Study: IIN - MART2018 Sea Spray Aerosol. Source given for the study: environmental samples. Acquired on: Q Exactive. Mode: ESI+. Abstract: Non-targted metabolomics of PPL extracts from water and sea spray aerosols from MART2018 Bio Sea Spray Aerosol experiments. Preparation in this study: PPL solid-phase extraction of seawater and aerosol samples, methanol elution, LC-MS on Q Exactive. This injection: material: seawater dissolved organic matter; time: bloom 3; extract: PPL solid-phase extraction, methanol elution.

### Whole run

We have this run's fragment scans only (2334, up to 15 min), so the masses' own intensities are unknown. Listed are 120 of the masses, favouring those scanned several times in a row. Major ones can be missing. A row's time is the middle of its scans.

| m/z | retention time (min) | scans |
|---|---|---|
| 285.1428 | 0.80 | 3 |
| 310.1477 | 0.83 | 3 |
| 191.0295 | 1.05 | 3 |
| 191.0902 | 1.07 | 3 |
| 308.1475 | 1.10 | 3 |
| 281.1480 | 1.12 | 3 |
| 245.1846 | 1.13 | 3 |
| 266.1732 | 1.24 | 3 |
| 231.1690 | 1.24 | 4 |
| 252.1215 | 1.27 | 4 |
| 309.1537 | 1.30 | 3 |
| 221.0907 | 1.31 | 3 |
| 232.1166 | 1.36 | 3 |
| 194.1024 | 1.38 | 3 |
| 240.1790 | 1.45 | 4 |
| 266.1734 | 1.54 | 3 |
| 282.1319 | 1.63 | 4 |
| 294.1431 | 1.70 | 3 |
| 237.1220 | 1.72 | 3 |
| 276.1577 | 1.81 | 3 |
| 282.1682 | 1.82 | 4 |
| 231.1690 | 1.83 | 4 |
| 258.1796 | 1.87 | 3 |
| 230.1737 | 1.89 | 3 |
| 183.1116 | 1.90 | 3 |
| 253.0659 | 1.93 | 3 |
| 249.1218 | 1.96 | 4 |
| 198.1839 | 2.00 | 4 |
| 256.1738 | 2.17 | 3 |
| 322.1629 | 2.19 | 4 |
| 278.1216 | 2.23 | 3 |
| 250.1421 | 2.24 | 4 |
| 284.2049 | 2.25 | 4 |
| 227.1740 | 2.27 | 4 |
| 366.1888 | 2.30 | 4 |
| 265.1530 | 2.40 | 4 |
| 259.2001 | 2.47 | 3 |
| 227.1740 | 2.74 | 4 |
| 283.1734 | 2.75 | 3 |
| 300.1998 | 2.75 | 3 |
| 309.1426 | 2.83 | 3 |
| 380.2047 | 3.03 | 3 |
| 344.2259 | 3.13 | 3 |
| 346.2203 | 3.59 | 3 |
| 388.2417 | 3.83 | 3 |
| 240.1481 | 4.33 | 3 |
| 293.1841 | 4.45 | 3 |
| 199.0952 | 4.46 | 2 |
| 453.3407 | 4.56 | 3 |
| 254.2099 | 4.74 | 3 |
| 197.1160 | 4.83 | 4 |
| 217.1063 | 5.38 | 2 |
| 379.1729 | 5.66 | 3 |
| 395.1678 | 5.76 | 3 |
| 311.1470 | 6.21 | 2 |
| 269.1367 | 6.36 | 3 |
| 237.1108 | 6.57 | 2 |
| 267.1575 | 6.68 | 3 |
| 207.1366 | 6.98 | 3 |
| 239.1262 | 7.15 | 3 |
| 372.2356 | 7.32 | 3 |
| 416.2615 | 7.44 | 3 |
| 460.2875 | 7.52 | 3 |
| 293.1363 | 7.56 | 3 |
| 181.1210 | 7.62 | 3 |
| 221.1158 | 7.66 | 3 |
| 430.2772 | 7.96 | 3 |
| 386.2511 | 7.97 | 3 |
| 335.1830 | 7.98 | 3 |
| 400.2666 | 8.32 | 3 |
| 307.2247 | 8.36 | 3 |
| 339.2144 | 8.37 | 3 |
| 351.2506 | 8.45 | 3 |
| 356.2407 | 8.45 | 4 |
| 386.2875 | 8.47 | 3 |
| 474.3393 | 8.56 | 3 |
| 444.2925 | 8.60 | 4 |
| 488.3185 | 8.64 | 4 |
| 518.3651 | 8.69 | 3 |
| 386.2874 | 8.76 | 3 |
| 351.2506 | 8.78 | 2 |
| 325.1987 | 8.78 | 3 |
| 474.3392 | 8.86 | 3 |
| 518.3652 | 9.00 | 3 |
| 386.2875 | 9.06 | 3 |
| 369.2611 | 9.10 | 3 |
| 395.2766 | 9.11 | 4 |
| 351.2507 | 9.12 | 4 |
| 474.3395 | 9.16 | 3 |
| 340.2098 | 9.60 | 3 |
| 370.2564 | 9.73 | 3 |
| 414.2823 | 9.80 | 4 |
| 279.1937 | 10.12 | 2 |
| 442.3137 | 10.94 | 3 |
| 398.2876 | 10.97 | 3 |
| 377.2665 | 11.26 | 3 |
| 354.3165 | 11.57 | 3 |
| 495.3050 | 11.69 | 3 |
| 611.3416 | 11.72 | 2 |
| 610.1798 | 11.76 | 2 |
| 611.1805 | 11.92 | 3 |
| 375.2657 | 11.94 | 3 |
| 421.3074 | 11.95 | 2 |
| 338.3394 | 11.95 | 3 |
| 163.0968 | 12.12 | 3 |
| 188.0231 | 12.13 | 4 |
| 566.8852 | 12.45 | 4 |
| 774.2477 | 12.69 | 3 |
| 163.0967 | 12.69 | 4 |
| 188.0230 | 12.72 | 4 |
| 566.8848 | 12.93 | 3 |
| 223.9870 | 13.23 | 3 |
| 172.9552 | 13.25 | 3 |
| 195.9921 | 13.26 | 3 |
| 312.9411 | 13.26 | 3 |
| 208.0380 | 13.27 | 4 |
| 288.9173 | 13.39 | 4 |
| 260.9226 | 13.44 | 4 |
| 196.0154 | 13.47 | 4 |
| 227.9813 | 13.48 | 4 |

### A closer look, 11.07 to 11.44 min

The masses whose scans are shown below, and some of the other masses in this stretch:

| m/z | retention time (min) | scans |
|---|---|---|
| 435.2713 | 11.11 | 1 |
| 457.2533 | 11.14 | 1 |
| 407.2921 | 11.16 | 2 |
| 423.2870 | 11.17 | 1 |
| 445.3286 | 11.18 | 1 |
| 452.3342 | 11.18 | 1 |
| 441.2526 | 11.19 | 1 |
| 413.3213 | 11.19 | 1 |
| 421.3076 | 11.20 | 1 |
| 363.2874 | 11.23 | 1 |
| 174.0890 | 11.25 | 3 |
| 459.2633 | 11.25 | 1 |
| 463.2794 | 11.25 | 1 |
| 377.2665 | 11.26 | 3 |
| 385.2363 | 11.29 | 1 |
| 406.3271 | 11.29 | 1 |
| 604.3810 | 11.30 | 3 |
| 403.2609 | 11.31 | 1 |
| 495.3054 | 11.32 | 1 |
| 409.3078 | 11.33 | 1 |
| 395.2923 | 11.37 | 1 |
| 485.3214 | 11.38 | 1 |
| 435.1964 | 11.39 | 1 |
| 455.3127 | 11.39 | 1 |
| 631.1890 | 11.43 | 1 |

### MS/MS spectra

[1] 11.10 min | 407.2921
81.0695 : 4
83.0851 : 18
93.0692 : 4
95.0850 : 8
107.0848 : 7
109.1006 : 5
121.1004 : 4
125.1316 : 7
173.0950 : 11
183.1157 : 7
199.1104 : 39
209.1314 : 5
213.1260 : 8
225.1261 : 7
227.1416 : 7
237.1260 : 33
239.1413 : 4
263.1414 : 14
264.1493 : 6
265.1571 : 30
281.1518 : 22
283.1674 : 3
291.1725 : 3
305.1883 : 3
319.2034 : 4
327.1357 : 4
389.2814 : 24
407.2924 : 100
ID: The ion is C28H39O2+.
Fragment ions:
81.0695 = C6H9+
83.0851 = C6H11+
93.0692 = C7H9+
95.0850 = C7H11+
107.0848 = C8H11+
109.1006 = C8H13+
121.1004 = C9H13+
125.1316 = C9H17+
173.0950 = C12H13O+
183.1157 = C14H15+
199.1104 = C14H15O+
209.1314 = C16H17+
213.1260 = C15H17O+
225.1261 = C16H17O+
227.1416 = C16H19O+
237.1260 = C17H17O+
239.1413 = C17H19O+
263.1414 = C19H19O+
264.1493 = C19H20O+•
265.1571 = C19H21O+
281.1518 = C19H21O2+
283.1674 = C19H23O2+
291.1725 = C21H23O+
305.1883 = C22H25O+
319.2034 = C23H27O+ (loss of C5H12O)
389.2814 = C28H37O+ (loss of H2O)
407.2924 = C28H39O2+ (precursor)

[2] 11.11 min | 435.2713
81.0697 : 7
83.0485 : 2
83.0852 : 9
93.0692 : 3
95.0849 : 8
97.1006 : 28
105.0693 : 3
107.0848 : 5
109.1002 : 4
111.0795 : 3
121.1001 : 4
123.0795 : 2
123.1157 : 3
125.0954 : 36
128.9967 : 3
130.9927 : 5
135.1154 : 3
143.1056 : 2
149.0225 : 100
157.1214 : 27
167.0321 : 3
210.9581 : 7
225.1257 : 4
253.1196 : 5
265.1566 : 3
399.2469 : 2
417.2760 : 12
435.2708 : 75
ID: Likely formula C25H38O6 ([M+H]+, ion C25H39O6+).
Fragment ions:
81.0697 = C6H9+
83.0852 = C6H11+
95.0849 = C7H11+
97.1006 = C7H13+
107.0848 = C8H11+
109.1002 = C8H13+
121.1001 = C9H13+
125.0954 = C8H13O+
149.0225 = C8H5O3+
157.1214 = C9H17O2+
225.1257 = C16H17O+
435.2708 = C25H39O6+ (precursor)

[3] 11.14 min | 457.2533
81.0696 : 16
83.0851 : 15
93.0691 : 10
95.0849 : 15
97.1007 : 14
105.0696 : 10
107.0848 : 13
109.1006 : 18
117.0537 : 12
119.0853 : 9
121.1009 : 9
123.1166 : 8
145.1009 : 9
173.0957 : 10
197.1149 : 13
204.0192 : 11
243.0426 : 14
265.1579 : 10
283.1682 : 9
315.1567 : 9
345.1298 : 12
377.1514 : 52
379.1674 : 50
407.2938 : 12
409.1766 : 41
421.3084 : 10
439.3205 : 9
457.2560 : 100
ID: Elutes with scan 2, and together they fit one molecule, C25H38O6, as [M+H]+ there and [M+Na]+ here. That would make the ion C25H38NaO6+.

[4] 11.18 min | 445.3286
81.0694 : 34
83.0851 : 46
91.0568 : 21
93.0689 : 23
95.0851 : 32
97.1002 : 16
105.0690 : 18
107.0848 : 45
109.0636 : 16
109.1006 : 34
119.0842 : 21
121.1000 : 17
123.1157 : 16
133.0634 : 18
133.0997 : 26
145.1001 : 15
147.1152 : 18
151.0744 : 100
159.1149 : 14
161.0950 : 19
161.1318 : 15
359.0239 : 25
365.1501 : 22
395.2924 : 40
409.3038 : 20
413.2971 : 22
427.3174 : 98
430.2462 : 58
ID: The ion is C28H45O4+.
Fragment ions:
81.0694 = C6H9+
83.0851 = C6H11+
93.0689 = C7H9+
95.0851 = C7H11+
97.1002 = C7H13+
105.0690 = C8H9+
107.0848 = C8H11+
109.0636 = C7H9O+
109.1006 = C8H13+
119.0842 = C9H11+
121.1000 = C9H13+
123.1157 = C9H15+
133.0634 = C9H9O+
133.0997 = C10H13+
145.1001 = C11H13+
147.1152 = C11H15+
151.0744 = C9H11O2+
159.1149 = C12H15+
161.0950 = C11H13O+
161.1318 = C12H17+
395.2924 = C27H39O2+
427.3174 = C28H43O3+ (loss of H2O)

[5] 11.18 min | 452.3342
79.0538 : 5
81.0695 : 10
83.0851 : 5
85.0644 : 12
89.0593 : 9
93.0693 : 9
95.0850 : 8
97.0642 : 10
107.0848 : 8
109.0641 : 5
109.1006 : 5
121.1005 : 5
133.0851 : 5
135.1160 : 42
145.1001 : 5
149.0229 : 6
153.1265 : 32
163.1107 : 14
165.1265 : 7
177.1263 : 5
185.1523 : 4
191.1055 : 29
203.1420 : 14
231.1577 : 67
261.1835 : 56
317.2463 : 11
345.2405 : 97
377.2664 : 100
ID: Likely formula C26H42O5 ([M+NH4]+, ion C26H46NO5+).
Fragment ions:
79.0538 = C6H7+
81.0695 = C6H9+
83.0851 = C6H11+
85.0644 = C5H9O+
93.0693 = C7H9+
95.0850 = C7H11+
97.0642 = C6H9O+
107.0848 = C8H11+
109.0641 = C7H9O+
109.1006 = C8H13+
121.1005 = C9H13+
135.1160 = C10H15+
145.1001 = C11H13+
149.0229 = C8H5O3+
153.1265 = C10H17O+
163.1107 = C11H15O+
165.1265 = C11H17O+
177.1263 = C12H17O+
185.1523 = C11H21O2+
191.1055 = C12H15O2+
203.1420 = C14H19O+
231.1577 = C12H23O4+
261.1835 = C17H25O2+
317.2463 = C21H33O2+
377.2664 = C23H37O4+ (loss of C3H9NO)

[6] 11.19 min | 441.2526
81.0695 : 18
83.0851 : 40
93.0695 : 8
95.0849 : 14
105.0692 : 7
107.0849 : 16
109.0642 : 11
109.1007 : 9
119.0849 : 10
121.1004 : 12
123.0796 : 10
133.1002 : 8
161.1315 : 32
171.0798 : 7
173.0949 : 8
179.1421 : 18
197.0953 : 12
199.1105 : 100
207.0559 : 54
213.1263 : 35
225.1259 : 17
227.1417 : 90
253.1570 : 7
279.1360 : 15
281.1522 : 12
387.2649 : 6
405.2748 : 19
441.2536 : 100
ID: Ranked ion formulas (unconfirmed): C28H38ClO2+ 0.37. Low-mass fragments fit 161.1315 C12H17+, 133.1002 C10H13+, 123.0796 C8H11O+, 121.1004 C9H13+, 119.0849 C9H11+, 109.1007 C8H13+, 109.0642 C7H9O+, 107.0849 C8H11+, 105.0692 C8H9+, 95.0849 C7H11+, 93.0695 C7H9+, 83.0851 C6H11+, 81.0695 C6H9+.

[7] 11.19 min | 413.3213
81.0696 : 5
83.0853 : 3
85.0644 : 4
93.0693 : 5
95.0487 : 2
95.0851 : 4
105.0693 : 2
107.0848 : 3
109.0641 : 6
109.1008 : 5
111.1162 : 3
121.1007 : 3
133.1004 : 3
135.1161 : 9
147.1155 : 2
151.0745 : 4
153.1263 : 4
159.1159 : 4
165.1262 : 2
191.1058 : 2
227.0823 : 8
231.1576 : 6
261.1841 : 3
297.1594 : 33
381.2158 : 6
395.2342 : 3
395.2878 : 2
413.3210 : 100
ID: Likely formula C22H46O5 ([M+Na]+, ion C22H46NaO5+). Likely class: Organooxygen compounds. This ion alone may not settle the call.
Fragment ions:
81.0696 = C6H9+
83.0853 = C6H11+
85.0644 = C5H9O+
93.0693 = C7H9+
95.0487 = C6H7O+
95.0851 = C7H11+
105.0693 = C8H9+
107.0848 = C8H11+
109.0641 = C7H9O+
109.1008 = C8H13+
111.1162 = C8H15+
121.1007 = C9H13+
133.1004 = C10H13+
135.1161 = C10H15+
147.1155 = C11H15+
153.1263 = C10H17O+
159.1159 = C12H15+
165.1262 = C11H17O+
231.1576 = C12H23O4+
413.3210 = C22H46NaO5+ (precursor)

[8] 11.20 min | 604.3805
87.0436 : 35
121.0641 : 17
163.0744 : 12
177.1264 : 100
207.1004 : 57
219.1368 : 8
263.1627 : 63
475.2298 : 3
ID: [M+NH4]+ of C34H50O8, probably Cc1cc(CCC(=O)OCCOCCOCCOC(=O)CCc2cc(C)c(O)c(C(C)(C)C)c2)cc(C(C)(C)C)c1O.
Structure candidates for C34H50O8 [M+NH4]+, most likely first:
Cc1cc(CCC(=O)OCCOCCOCCOC(=O)CCc2cc(C)c(O)c(C(C)(C)C)c2)cc(C(C)(C)C)c1O: 85%
other: 15%
Fragment ions:
87.0436 = C4H7O2+
121.0641 = C8H9O+
163.0744 = C10H11O2+
177.1264 = C12H17O+ (piece *Cc1cc(C)c(O)c(C(C)(C)C)c1)
207.1004 = C12H15O3+
219.1368 = C14H19O2+ (piece *C(=O)CCc1cc(C)c(O)c(C(C)(C)C)c1)
263.1627 = C16H23O3+ (piece *CCOC(=O)CCc1cc(C)c(O)c(C(C)(C)C)c1)

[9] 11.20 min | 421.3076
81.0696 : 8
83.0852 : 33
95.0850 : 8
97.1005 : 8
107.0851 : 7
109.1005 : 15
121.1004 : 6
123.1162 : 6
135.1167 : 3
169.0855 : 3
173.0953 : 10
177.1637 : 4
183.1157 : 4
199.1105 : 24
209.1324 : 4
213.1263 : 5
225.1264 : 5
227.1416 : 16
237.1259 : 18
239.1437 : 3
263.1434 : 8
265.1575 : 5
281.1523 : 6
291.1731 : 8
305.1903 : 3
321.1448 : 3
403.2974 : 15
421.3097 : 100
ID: The ion is C29H41O2+.
Fragment ions:
81.0696 = C6H9+
83.0852 = C6H11+
95.0850 = C7H11+
97.1005 = C7H13+
107.0851 = C8H11+
109.1005 = C8H13+
121.1004 = C9H13+
123.1162 = C9H15+
135.1167 = C10H15+
173.0953 = C12H13O+
183.1157 = C14H15+
199.1105 = C14H15O+
213.1263 = C15H17O+
225.1264 = C16H17O+
227.1416 = C16H19O+
237.1259 = C17H17O+
265.1575 = C19H21O+
281.1523 = C19H21O2+
291.1731 = C21H23O+
403.2974 = C29H39O+ (loss of H2O)
421.3097 = C29H41O2+ (precursor)

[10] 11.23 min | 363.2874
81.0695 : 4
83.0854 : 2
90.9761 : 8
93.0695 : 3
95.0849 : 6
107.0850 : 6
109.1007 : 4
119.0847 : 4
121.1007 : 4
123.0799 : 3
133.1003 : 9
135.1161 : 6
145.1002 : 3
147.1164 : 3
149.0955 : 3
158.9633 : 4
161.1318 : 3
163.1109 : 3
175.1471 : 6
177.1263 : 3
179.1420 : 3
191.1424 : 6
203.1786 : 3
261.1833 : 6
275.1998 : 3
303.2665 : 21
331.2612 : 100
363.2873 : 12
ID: The ion is C23H39O3+.
Fragment ions:
81.0695 = C6H9+
95.0849 = C7H11+
107.0850 = C8H11+
119.0847 = C9H11+
121.1007 = C9H13+
133.1003 = C10H13+
135.1161 = C10H15+
175.1471 = C13H19+
191.1424 = C13H19O+
261.1833 = C17H25O2+
303.2665 = C21H35O+ (loss of C2H4O2)
331.2612 = C22H35O2+ (loss of CH4O)
363.2873 = C23H39O3+ (precursor)

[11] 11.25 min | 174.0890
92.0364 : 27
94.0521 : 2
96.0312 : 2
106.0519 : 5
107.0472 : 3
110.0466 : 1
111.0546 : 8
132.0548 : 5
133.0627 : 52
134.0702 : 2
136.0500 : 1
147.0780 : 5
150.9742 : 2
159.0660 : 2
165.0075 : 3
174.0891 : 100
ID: Low-mass fragments fit 132.0548 C7H6N3+.

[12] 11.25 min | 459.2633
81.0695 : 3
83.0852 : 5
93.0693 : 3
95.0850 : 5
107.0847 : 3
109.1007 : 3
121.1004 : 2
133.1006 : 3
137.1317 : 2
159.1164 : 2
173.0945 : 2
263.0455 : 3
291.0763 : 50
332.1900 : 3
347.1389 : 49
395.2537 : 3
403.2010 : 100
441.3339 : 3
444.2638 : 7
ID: Best ion formula, uncertain: C29H40KO2+. This ion alone may not settle the call.
Fragment ions:
83.0852 = C6H11+
95.0850 = C7H11+
291.0763 = C17H16KO2+
347.1389 = C21H24KO2+
403.2010 = C25H32KO2+ (loss of C4H8)

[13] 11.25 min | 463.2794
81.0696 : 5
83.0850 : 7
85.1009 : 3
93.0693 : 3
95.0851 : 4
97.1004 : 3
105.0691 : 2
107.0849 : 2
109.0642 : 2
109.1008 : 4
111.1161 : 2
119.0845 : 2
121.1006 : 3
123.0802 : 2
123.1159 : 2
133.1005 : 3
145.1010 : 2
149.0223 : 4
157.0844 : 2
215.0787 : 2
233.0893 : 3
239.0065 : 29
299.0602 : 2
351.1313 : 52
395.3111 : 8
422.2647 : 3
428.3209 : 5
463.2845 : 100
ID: Low-mass fragments fit 133.1005 C10H13+, 121.1006 C9H13+, 109.1008 C8H13+, 97.1004 C7H13+, 95.0851 C7H11+, 93.0693 C7H9+, 85.1009 C6H13+, 83.0850 C6H11+, 81.0696 C6H9+.

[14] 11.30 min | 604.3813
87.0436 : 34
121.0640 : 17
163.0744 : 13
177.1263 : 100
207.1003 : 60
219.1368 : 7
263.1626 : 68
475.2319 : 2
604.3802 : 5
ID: [M+NH4]+ of C34H50O8, probably Cc1cc(CCC(=O)OCCOCCOCCOC(=O)CCc2cc(C)c(O)c(C(C)(C)C)c2)cc(C(C)(C)C)c1O.
Structure candidates for C34H50O8 [M+NH4]+, most likely first:
Cc1cc(CCC(=O)OCCOCCOCCOC(=O)CCc2cc(C)c(O)c(C(C)(C)C)c2)cc(C(C)(C)C)c1O: 85%
other: 15%
Fragment ions:
87.0436 = C4H7O2+
121.0640 = C8H9O+
163.0744 = C10H11O2+
177.1263 = C12H17O+ (piece *Cc1cc(C)c(O)c(C(C)(C)C)c1)
207.1003 = C12H15O3+
219.1368 = C14H19O2+ (piece *C(=O)CCc1cc(C)c(O)c(C(C)(C)C)c1)
263.1626 = C16H23O3+ (piece *CCOC(=O)CCc1cc(C)c(O)c(C(C)(C)C)c1)
604.3802 = C34H54NO8+ (precursor)

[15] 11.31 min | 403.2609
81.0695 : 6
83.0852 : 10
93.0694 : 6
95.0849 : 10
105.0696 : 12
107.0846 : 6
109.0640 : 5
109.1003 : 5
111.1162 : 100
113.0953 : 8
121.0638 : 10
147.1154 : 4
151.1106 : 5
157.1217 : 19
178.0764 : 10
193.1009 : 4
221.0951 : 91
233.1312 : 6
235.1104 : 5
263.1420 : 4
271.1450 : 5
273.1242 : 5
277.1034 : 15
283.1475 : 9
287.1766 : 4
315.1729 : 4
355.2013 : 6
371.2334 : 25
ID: Best ion formula, uncertain: C28H35O2+.
Fragment ions:
81.0695 = C6H9+
83.0852 = C6H11+
93.0694 = C7H9+
95.0849 = C7H11+
105.0696 = C8H9+
107.0846 = C8H11+
109.0640 = C7H9O+
109.1003 = C8H13+
111.1162 = C8H15+
113.0953 = C7H13O+
121.0638 = C8H9O+
147.1154 = C11H15+
151.1106 = C10H15O+
157.1217 = C9H17O2+
178.0764 = C14H10+•
193.1009 = C15H13+
221.0951 = C16H13O+
233.1312 = C18H17+
235.1104 = C17H15O+
263.1420 = C19H19O+
315.1729 = C23H23O+ (loss of C5H12O)
371.2334 = C27H31O+ (loss of CH4O)

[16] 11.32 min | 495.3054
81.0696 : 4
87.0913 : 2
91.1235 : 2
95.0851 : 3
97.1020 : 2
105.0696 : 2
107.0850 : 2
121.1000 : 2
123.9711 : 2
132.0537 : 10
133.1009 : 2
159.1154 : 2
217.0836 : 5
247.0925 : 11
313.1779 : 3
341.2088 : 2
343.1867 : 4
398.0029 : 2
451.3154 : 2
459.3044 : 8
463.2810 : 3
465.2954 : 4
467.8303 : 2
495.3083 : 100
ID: Losses from the precursor: CH2O to 465.2954, CO2 to 451.3154. Low-mass fragments fit 159.1154 C12H15+, 133.1009 C10H13+, 121.1000 C9H13+, 107.0850 C8H11+, 105.0696 C8H9+, 95.0851 C7H11+, 87.0913 C4H11N2+, 81.0696 C6H9+.

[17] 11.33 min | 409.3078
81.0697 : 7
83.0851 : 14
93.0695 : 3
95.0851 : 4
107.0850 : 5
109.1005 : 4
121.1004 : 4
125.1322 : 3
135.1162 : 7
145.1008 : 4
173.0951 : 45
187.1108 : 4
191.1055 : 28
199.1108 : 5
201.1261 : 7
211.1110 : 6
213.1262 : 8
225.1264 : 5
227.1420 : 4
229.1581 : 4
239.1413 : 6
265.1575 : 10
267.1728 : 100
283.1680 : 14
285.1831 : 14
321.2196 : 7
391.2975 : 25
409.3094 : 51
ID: The ion is C28H41O2+.
Fragment ions:
81.0697 = C6H9+
83.0851 = C6H11+
95.0851 = C7H11+
107.0850 = C8H11+
109.1005 = C8H13+
121.1004 = C9H13+
135.1162 = C10H15+
173.0951 = C12H13O+
187.1108 = C13H15O+
191.1055 = C12H15O2+
199.1108 = C14H15O+
201.1261 = C14H17O+
211.1110 = C15H15O+
213.1262 = C15H17O+
225.1264 = C16H17O+
227.1420 = C16H19O+
239.1413 = C17H19O+
265.1575 = C19H21O+
267.1728 = C19H23O+
283.1680 = C19H23O2+
285.1831 = C19H25O2+
321.2196 = C23H29O+ (loss of C5H12O)
391.2975 = C28H39O+ (loss of H2O)
409.3094 = C28H41O2+ (precursor)

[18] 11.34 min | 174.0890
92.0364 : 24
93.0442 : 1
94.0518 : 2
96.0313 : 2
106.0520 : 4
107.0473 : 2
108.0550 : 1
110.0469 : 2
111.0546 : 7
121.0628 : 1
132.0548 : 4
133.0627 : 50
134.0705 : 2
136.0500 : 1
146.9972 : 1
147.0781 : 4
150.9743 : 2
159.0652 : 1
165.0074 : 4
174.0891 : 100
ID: Low-mass fragments fit 132.0548 C7H6N3+.

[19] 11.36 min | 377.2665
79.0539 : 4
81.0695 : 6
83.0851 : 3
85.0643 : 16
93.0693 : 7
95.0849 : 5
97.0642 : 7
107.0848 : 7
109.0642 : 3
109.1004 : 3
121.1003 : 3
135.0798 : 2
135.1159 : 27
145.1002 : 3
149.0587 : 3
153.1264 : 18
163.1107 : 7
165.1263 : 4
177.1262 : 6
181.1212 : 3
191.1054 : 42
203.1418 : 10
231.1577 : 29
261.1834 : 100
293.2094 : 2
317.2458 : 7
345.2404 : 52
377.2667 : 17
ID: The ion is C23H37O4+.
Fragment ions:
81.0695 = C6H9+
85.0643 = C5H9O+
93.0693 = C7H9+
95.0849 = C7H11+
97.0642 = C6H9O+
107.0848 = C8H11+
135.1159 = C10H15+
153.1264 = C10H17O+
163.1107 = C11H15O+
165.1263 = C11H17O+
177.1262 = C12H17O+
191.1054 = C12H15O2+
203.1418 = C14H19O+
231.1577 = C12H23O4+
261.1834 = C17H25O2+
317.2458 = C21H33O2+ (loss of C2H4O2)
345.2404 = C22H33O3+ (loss of CH4O)
377.2667 = C23H37O4+ (precursor)

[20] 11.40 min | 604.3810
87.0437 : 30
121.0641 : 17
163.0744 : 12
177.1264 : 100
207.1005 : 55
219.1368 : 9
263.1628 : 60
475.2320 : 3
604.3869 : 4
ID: [M+NH4]+ of C34H50O8, probably Cc1cc(CCC(=O)OCCOCCOCCOC(=O)CCc2cc(C)c(O)c(C(C)(C)C)c2)cc(C(C)(C)C)c1O. Likely class: Benzene and substituted derivatives.
Structure candidates for C34H50O8 [M+NH4]+, most likely first:
Cc1cc(CCC(=O)OCCOCCOCCOC(=O)CCc2cc(C)c(O)c(C(C)(C)C)c2)cc(C(C)(C)C)c1O: 85%
other: 15%
Fragment ions:
87.0437 = C4H7O2+
121.0641 = C8H9O+
163.0744 = C10H11O2+
177.1264 = C12H17O+ (piece *Cc1cc(C)c(O)c(C(C)(C)C)c1)
207.1005 = C12H15O3+
219.1368 = C14H19O2+ (piece *C(=O)CCc1cc(C)c(O)c(C(C)(C)C)c1)
263.1628 = C16H23O3+ (piece *CCOC(=O)CCc1cc(C)c(O)c(C(C)(C)C)c1)
604.3869 = C34H54NO8+ (precursor)

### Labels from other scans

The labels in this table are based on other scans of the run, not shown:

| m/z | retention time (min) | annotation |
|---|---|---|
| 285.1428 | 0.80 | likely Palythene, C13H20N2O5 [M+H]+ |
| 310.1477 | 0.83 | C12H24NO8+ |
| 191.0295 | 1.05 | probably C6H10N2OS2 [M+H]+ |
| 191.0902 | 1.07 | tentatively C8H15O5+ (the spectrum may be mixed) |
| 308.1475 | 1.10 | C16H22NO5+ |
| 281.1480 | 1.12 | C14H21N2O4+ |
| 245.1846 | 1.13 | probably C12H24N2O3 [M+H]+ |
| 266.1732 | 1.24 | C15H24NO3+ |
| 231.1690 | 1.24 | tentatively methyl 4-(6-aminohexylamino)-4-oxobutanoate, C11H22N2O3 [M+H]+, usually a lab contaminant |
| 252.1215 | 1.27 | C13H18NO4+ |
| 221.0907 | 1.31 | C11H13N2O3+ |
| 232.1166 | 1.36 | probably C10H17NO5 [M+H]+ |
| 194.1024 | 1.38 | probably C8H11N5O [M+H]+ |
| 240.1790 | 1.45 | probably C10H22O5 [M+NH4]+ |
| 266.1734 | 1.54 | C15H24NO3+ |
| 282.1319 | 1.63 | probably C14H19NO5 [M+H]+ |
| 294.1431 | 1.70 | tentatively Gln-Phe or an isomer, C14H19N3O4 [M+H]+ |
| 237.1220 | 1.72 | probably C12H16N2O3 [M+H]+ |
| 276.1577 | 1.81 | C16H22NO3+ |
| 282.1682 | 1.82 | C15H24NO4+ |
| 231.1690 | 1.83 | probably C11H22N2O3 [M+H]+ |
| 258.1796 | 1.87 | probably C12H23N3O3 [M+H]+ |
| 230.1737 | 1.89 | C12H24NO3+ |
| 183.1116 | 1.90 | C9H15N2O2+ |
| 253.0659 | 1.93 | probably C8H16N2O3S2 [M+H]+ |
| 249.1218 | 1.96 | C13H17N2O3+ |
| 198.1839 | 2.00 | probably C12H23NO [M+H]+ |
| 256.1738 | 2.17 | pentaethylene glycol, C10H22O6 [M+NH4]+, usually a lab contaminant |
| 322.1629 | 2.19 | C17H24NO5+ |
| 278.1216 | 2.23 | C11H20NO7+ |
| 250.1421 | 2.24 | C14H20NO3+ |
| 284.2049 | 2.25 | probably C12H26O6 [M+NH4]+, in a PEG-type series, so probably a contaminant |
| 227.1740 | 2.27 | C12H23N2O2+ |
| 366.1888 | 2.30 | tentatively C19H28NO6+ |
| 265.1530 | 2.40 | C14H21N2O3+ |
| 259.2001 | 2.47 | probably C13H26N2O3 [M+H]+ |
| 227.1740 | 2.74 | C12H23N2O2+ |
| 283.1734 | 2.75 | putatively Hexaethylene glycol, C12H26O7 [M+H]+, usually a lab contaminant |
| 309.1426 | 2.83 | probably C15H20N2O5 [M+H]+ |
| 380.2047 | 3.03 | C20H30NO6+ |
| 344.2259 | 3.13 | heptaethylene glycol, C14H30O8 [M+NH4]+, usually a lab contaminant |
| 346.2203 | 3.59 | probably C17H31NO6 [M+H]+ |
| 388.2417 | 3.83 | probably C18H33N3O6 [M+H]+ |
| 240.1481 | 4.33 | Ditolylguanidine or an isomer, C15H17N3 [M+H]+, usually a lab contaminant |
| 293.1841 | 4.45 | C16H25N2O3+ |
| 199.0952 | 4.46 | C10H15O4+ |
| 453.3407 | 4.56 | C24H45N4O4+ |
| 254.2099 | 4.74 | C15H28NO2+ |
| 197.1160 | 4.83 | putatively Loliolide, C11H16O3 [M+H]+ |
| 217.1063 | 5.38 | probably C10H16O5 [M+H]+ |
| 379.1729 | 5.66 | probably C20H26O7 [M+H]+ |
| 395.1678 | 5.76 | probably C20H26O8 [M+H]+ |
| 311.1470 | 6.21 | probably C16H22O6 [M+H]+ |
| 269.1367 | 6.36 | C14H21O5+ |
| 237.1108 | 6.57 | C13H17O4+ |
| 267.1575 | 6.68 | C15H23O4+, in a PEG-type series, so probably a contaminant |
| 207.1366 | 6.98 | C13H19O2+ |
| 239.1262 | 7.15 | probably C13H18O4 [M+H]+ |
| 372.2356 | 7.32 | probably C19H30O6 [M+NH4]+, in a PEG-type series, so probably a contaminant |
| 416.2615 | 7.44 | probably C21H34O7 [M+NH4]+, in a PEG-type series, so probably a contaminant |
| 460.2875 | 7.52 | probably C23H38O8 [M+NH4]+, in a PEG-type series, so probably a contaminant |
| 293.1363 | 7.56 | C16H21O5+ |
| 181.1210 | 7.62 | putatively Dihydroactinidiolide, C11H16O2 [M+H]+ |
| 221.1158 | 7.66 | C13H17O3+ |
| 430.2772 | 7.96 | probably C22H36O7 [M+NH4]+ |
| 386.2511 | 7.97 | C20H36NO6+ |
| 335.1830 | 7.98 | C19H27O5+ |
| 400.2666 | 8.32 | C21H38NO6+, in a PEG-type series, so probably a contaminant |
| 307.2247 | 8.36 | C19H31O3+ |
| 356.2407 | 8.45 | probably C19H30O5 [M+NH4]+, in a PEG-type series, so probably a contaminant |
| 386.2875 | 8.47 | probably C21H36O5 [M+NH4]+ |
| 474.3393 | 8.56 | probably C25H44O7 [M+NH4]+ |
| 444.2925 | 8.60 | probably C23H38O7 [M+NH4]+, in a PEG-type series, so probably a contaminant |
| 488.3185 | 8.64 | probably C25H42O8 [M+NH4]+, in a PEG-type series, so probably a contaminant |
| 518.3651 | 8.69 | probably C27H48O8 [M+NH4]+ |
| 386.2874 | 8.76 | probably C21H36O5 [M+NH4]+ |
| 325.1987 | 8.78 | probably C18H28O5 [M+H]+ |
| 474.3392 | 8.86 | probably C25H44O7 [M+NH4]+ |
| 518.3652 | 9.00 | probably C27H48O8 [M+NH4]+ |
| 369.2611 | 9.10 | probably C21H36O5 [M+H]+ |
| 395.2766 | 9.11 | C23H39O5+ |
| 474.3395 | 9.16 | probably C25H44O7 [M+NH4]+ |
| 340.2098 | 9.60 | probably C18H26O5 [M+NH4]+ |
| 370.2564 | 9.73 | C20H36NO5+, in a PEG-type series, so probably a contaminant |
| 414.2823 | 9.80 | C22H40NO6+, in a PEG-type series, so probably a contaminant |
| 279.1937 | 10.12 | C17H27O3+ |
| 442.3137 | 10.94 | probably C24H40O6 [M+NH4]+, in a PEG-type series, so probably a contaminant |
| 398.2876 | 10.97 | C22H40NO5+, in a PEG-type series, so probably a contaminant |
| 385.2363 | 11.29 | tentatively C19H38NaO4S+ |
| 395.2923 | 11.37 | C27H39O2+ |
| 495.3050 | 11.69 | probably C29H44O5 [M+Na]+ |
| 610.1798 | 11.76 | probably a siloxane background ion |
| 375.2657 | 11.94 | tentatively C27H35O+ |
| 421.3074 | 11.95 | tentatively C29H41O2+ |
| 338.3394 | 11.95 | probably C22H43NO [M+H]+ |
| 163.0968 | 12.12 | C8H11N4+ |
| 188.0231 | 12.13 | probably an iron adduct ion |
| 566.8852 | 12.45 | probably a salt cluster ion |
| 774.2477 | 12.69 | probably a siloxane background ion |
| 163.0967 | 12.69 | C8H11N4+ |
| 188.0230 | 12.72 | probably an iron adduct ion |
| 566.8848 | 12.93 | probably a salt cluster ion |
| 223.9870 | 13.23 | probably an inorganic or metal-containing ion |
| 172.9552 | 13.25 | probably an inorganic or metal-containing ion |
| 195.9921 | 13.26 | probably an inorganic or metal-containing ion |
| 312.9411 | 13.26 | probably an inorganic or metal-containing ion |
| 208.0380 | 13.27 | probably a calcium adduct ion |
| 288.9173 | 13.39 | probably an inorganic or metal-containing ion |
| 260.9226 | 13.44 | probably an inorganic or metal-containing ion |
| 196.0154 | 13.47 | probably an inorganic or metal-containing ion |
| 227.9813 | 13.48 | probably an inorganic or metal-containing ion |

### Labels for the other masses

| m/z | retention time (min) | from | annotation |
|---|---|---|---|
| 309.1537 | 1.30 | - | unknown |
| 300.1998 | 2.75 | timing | probably [M+NH4]+ of the molecule that gives 283.1734 (putatively Hexaethylene glycol), usually a lab contaminant |
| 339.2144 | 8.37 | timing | probably [M+H]+ of the molecule that gives 356.2407 (C19H30O5), in a PEG-type series, so probably a contaminant |
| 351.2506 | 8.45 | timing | probably [M+H-H2O]+ of the molecule that gives 386.2875 (C21H36O5) |
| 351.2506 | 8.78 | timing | probably [M+H-H2O]+ of the molecule that gives 386.2874 (C21H36O5) |
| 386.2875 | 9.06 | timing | probably [M+NH4]+ of the molecule that gives 369.2611 (C21H36O5) |
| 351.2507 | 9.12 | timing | probably [M+H-H2O]+ of the molecule that gives 369.2611 (C21H36O5) |
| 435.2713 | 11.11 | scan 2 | probably C25H38O6 [M+H]+ |
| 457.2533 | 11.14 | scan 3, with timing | probably [M+Na]+ of the molecule that gives 435.2713 (C25H38O6) |
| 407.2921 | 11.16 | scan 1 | C28H39O2+ |
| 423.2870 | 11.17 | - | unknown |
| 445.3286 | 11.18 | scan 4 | C28H45O4+ |
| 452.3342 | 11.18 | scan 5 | probably C26H42O5 [M+NH4]+ |
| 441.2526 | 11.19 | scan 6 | unknown |
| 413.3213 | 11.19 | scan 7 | probably C22H46O5 [M+Na]+ |
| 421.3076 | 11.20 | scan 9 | C29H41O2+ |
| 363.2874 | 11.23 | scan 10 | C23H39O3+ |
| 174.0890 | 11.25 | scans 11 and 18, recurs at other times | unknown (perhaps background, or a peak's tail) |
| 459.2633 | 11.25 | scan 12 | tentatively C29H40KO2+ |
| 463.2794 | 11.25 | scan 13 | unknown |
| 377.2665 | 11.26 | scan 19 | C23H37O4+ |
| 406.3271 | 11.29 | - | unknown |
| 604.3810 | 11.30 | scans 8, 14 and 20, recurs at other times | likely Cc1cc(CCC(=O)OCCOCCOCCOC(=O)CCc2cc(C)c(O)c(C(C)(C)C)c2)cc(C(C)(C)C)c1O, C34H50O8 [M+NH4]+, usually a lab contaminant (perhaps background, or a peak's tail) |
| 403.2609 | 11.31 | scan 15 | tentatively C28H35O2+ |
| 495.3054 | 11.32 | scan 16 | unknown |
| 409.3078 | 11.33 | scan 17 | C28H41O2+ |
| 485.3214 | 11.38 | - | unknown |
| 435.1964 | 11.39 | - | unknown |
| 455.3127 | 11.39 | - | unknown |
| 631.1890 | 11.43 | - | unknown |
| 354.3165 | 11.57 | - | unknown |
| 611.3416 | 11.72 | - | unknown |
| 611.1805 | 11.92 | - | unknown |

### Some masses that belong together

- At 2.75 min, 2 masses probably come from one molecule, putatively Hexaethylene glycol (C12H26O7), usually a lab contaminant: 283.1734 [M+H]+ and 300.1998 [M+NH4]+.
- At 8.45 min, 2 masses probably come from one molecule, C19H30O5, in a PEG-type series, so probably a contaminant: 356.2407 [M+NH4]+ and 339.2144 [M+H]+.
- At 8.47 min, 2 masses probably come from one molecule, C21H36O5: 386.2875 [M+NH4]+ and 351.2506 [M+H-H2O]+.
- At 8.76 min, 2 masses probably come from one molecule, C21H36O5: 386.2874 [M+NH4]+ and 351.2506 [M+H-H2O]+.
- At 9.10 min, 3 masses probably come from one molecule, C21H36O5: 369.2611 [M+H]+, 386.2875 [M+NH4]+ and 351.2507 [M+H-H2O]+.
- At 11.11 min, 2 masses probably come from one molecule, C25H38O6: 435.2713 [M+H]+ and 457.2533 [M+Na]+.